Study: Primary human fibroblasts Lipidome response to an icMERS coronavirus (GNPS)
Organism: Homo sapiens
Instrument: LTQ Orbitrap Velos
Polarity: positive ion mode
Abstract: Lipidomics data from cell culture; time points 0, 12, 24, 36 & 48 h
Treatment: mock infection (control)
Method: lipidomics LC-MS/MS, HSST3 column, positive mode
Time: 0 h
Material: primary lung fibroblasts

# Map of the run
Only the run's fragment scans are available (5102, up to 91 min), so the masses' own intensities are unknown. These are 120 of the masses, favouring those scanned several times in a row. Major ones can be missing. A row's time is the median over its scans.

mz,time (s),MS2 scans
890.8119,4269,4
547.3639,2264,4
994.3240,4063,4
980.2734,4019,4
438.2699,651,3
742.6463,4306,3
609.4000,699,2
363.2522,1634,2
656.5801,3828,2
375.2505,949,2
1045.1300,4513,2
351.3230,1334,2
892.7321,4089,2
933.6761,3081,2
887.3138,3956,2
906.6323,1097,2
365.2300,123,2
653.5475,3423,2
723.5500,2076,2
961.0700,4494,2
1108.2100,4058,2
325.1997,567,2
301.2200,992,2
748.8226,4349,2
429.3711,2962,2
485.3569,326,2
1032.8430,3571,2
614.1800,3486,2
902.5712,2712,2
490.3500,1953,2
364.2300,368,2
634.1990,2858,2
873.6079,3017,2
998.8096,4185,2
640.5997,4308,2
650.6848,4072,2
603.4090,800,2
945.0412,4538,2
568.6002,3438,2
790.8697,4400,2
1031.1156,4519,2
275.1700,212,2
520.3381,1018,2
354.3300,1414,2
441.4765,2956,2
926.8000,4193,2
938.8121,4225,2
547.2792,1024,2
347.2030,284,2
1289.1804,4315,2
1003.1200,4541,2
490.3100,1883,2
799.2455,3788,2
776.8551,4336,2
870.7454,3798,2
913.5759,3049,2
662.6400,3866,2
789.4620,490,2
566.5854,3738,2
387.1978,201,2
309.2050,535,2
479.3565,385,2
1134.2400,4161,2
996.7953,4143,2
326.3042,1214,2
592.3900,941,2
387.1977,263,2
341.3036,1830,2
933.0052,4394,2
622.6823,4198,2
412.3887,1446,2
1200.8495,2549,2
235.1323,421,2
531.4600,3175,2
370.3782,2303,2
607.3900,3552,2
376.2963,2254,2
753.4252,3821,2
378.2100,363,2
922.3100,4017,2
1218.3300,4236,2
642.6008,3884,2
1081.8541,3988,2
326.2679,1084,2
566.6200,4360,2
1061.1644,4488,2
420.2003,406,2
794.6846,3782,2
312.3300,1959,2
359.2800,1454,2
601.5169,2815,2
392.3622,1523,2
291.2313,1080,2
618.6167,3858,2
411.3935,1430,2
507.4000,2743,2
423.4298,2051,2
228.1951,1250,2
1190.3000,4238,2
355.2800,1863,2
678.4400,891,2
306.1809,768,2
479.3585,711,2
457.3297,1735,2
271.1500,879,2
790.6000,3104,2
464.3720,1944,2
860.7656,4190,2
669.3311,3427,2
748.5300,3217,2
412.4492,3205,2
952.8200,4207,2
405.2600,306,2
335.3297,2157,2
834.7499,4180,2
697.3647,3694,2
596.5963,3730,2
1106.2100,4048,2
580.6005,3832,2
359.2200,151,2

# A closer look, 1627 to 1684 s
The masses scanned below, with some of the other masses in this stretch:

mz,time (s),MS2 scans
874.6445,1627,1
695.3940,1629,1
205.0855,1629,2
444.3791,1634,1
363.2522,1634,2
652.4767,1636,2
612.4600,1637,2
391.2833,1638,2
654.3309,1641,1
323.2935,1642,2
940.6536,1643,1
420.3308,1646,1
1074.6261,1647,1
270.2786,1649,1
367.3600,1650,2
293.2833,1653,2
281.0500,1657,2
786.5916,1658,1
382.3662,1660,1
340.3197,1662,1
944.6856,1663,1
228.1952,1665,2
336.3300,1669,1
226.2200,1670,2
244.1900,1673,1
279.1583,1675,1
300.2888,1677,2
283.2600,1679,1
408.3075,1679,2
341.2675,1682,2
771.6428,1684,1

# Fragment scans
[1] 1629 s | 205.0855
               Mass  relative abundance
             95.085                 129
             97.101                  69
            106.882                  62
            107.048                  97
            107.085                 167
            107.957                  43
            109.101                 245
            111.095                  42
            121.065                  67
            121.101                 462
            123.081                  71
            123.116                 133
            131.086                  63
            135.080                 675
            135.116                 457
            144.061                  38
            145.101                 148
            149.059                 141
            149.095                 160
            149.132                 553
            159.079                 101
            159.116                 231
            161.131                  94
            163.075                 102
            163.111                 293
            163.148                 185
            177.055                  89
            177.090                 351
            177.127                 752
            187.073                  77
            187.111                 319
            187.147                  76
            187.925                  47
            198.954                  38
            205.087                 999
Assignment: Ion formula C12H13O3+; adduct and structure open.

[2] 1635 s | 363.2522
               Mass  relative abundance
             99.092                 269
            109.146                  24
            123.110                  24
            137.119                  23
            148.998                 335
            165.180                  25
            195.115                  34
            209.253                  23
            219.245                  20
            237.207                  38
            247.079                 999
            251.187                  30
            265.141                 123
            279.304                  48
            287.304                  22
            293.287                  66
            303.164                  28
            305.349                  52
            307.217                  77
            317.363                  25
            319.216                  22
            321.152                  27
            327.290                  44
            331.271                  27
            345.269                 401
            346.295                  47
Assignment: Ion formula C22H35O4+; adduct and structure open. A better scan would help confirm this. Some main peaks are unassigned, so the spectrum may be mixed.

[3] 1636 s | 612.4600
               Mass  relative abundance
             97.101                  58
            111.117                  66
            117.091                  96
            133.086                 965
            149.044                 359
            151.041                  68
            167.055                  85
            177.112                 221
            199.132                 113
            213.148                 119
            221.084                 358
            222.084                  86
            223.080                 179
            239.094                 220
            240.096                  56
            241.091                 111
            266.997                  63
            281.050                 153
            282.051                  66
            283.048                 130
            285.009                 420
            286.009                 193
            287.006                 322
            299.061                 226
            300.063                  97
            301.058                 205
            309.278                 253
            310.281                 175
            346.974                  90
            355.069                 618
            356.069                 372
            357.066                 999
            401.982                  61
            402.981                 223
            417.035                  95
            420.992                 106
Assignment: By mass alone: 111.117 C8H15+, 97.101 C7H13+.

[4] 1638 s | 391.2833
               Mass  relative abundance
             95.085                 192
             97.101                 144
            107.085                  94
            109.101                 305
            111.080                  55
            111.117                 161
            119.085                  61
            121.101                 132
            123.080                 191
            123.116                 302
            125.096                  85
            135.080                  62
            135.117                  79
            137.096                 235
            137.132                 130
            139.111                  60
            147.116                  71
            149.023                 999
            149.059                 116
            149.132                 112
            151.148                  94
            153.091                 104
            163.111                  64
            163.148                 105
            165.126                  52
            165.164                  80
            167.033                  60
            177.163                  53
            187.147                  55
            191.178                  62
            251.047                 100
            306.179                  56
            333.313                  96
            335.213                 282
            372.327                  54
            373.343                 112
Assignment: Best ion formula, uncertain: C24H39O4+. Estimated probability 0.87.
Peak formulas, by exact mass: 95.085 C7H11+; 97.101 C7H13+; 107.085 C8H11+; 109.101 C8H13+; 111.080 C7H11O+; 111.117 C8H15+; 119.085 C9H11+; 121.101 C9H13+; 123.080 C8H11O+; 123.116 C9H15+; 125.096 C8H13O+; 135.080 C9H11O+; 135.117 C10H15+; 137.096 C9H13O+; 137.132 C10H17+; 139.111 C9H15O+; 147.116 C11H15+; 149.023 C8H5O3+; 149.059 C9H9O2+; 149.132 C11H17+; 151.148 C11H19+; 153.091 C9H13O2+; 163.111 C11H15O+; 163.148 C12H19+; 165.126 C11H17O+; 165.164 C12H21+; 167.033 C8H7O4+; 177.163 C13H21+; 187.147 C14H19+; 191.178 C14H23+

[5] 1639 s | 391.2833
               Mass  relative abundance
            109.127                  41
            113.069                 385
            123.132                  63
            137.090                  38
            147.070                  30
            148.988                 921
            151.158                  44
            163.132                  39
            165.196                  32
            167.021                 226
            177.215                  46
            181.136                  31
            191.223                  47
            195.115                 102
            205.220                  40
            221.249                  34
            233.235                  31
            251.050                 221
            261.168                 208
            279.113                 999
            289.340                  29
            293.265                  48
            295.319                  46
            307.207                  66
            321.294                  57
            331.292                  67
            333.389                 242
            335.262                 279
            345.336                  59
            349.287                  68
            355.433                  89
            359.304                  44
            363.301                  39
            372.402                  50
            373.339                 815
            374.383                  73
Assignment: Best ion formula, uncertain: C24H39O4+. A better scan would help confirm this. Some main peaks are unassigned, so the spectrum may be mixed.

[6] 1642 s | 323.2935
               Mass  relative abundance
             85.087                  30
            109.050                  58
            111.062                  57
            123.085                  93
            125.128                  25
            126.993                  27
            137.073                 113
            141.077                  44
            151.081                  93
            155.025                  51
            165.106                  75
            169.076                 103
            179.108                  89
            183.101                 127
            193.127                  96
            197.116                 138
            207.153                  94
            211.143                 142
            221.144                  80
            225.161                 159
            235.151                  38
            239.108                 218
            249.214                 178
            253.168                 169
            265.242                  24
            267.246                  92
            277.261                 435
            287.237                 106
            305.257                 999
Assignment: Ion formula C21H39O2+; adduct and structure open. A better scan would help confirm this. Some main peaks are unassigned, so the spectrum may be mixed.

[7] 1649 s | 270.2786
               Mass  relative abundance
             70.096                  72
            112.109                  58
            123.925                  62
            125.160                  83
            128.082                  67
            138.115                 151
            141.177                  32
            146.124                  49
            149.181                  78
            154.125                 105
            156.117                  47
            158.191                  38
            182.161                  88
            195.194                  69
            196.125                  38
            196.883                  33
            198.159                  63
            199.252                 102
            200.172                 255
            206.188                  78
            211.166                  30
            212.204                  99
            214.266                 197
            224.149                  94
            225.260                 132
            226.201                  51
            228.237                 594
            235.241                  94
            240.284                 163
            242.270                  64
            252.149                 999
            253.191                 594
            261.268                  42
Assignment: Best ion formula, uncertain: C17H36NO+. A better scan would help confirm this.

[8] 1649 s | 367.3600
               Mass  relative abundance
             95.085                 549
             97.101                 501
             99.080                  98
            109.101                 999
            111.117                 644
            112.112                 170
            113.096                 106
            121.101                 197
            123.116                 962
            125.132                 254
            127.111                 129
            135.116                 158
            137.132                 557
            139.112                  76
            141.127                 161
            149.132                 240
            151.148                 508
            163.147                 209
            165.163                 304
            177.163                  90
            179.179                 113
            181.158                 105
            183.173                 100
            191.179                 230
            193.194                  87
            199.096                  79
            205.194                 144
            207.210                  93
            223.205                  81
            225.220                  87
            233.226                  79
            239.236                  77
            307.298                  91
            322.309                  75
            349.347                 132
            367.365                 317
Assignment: By mass alone: 165.163 C12H21+, 163.147 C12H19+, 151.148 C11H19+, 149.132 C11H17+, 137.132 C10H17+, 135.116 C10H15+, 125.132 C9H17+, 123.116 C9H15+, 121.101 C9H13+, 112.112 C7H14N+, 111.117 C8H15+, 109.101 C8H13+, 97.101 C7H13+, 95.085 C7H11+.

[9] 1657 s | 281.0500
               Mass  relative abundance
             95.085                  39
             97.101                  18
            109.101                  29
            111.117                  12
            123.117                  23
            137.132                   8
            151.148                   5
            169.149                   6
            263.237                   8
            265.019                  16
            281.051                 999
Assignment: Unknown.

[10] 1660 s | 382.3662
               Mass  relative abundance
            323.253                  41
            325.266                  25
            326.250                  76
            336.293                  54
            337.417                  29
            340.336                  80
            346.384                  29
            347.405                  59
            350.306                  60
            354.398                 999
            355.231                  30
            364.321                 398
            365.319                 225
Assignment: Best ion formula, uncertain: C24H48NO2+. A better scan would help confirm this. Some main peaks are unassigned, so the spectrum may be mixed.

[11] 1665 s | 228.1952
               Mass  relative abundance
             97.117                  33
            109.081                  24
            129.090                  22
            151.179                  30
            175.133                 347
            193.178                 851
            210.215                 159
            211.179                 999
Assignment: Best ion formula, uncertain: C13H26NO2+. Some main peaks are unassigned, so the spectrum may be mixed.

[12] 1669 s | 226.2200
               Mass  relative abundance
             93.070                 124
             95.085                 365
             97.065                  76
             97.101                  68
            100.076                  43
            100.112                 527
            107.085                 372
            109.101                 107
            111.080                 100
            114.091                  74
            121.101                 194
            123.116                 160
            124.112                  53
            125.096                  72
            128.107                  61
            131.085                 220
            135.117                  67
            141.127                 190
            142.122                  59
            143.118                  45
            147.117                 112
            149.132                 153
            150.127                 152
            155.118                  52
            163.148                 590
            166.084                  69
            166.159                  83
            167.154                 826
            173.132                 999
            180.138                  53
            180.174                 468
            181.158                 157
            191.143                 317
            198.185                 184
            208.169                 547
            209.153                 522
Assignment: Not annotated.

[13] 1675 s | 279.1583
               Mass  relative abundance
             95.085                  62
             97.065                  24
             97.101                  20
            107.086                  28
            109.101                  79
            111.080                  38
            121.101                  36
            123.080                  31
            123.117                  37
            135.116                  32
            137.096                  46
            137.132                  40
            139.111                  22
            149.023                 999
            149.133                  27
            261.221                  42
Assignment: C16H23O4+; most likely C16H22O4 as [M+H]+. No structure assigned. Estimated probability 0.94. Likely class: Benzene and substituted derivatives.
Peak formulas, by exact mass: 95.085 C7H11+; 109.101 C8H13+; 137.096 C9H13O+; 149.023 C8H5O3+

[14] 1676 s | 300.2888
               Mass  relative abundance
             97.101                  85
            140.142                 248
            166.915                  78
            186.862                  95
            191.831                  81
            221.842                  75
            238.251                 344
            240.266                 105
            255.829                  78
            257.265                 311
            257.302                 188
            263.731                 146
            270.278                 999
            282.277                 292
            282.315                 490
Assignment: Best ion formula, uncertain: C18H38NO2+. Estimated probability 0.83.
Peak formulas, by exact mass: 97.101 C7H13+; 140.142 C9H18N+; 238.251 C16H32N+; 270.278 C17H36NO+; 282.277 C18H36NO+

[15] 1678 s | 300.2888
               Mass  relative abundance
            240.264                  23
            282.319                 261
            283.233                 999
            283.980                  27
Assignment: Ion formula C18H38NO2+; adduct and structure open. Some main peaks are unassigned, so the spectrum may be mixed.

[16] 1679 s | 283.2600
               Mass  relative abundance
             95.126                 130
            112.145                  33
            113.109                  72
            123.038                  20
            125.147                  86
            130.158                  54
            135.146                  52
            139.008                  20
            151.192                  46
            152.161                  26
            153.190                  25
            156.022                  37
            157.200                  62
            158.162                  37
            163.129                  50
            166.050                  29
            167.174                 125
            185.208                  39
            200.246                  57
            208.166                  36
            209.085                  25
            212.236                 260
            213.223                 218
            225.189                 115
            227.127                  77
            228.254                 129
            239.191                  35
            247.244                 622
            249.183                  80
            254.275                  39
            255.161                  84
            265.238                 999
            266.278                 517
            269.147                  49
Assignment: Best ion formula, uncertain: C18H35O2+. A better scan would help confirm this.

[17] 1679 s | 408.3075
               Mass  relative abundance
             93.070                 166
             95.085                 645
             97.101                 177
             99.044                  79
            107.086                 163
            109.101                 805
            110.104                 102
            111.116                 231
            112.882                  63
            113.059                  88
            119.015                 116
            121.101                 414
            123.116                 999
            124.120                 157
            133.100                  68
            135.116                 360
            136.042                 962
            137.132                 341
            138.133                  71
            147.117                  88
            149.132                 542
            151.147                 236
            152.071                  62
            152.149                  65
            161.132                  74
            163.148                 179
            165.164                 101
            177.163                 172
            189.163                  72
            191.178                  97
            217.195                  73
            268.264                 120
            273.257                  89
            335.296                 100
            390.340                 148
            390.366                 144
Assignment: By mass alone: 165.164 C12H21+, 163.148 C12H19+, 161.132 C12H17+, 152.071 C8H10NO2+, 151.147 C11H19+, 149.132 C11H17+, 147.117 C11H15+, 137.132 C10H17+, 135.116 C10H15+, 133.100 C10H13+, 123.116 C9H15+, 121.101 C9H13+, 111.116 C8H15+, 109.101 C8H13+, 107.086 C8H11+, 97.101 C7H13+, 95.085 C7H11+, 93.070 C7H9+.

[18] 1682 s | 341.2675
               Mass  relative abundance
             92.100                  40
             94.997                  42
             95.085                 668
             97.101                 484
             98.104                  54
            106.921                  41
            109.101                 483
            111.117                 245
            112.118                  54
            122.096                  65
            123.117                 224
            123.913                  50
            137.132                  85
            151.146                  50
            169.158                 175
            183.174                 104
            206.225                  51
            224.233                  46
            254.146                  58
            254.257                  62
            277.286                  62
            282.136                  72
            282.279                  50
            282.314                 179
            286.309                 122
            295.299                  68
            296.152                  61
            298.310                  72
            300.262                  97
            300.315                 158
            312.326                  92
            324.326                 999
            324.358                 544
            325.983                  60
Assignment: By mass alone: 137.132 C10H17+, 123.117 C9H15+, 122.096 C8H12N+, 111.117 C8H15+, 109.101 C8H13+, 97.101 C7H13+, 95.085 C7H11+.

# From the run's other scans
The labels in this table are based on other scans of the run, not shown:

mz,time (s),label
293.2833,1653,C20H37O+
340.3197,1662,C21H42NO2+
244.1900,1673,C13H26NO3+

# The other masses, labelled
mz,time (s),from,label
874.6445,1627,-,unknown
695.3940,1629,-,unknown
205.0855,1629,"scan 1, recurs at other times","probably C12H13O3+ (perhaps background, or a peak's tail)"
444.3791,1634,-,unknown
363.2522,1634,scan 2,probably C22H35O4+ (the spectrum may be mixed)
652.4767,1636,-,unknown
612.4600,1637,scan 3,unknown
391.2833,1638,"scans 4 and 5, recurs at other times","tentatively C24H39O4+ (perhaps background, or a peak's tail)"
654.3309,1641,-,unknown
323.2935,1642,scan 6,probably C21H39O2+ (the spectrum may be mixed)
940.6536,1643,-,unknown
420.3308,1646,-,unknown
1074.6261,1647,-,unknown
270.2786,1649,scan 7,tentatively C17H36NO+
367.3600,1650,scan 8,unknown
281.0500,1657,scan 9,unknown
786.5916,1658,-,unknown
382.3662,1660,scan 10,tentatively C24H48NO2+ (the spectrum may be mixed)
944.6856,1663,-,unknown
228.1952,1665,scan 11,tentatively C13H26NO2+ (the spectrum may be mixed)
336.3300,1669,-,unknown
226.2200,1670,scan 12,unknown
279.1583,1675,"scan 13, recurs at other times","probably C16H22O4 [M+H]+ (perhaps background, or a peak's tail)"
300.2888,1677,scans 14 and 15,tentatively C18H38NO2+
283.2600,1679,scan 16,tentatively C18H35O2+
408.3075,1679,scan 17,unknown
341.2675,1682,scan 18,unknown
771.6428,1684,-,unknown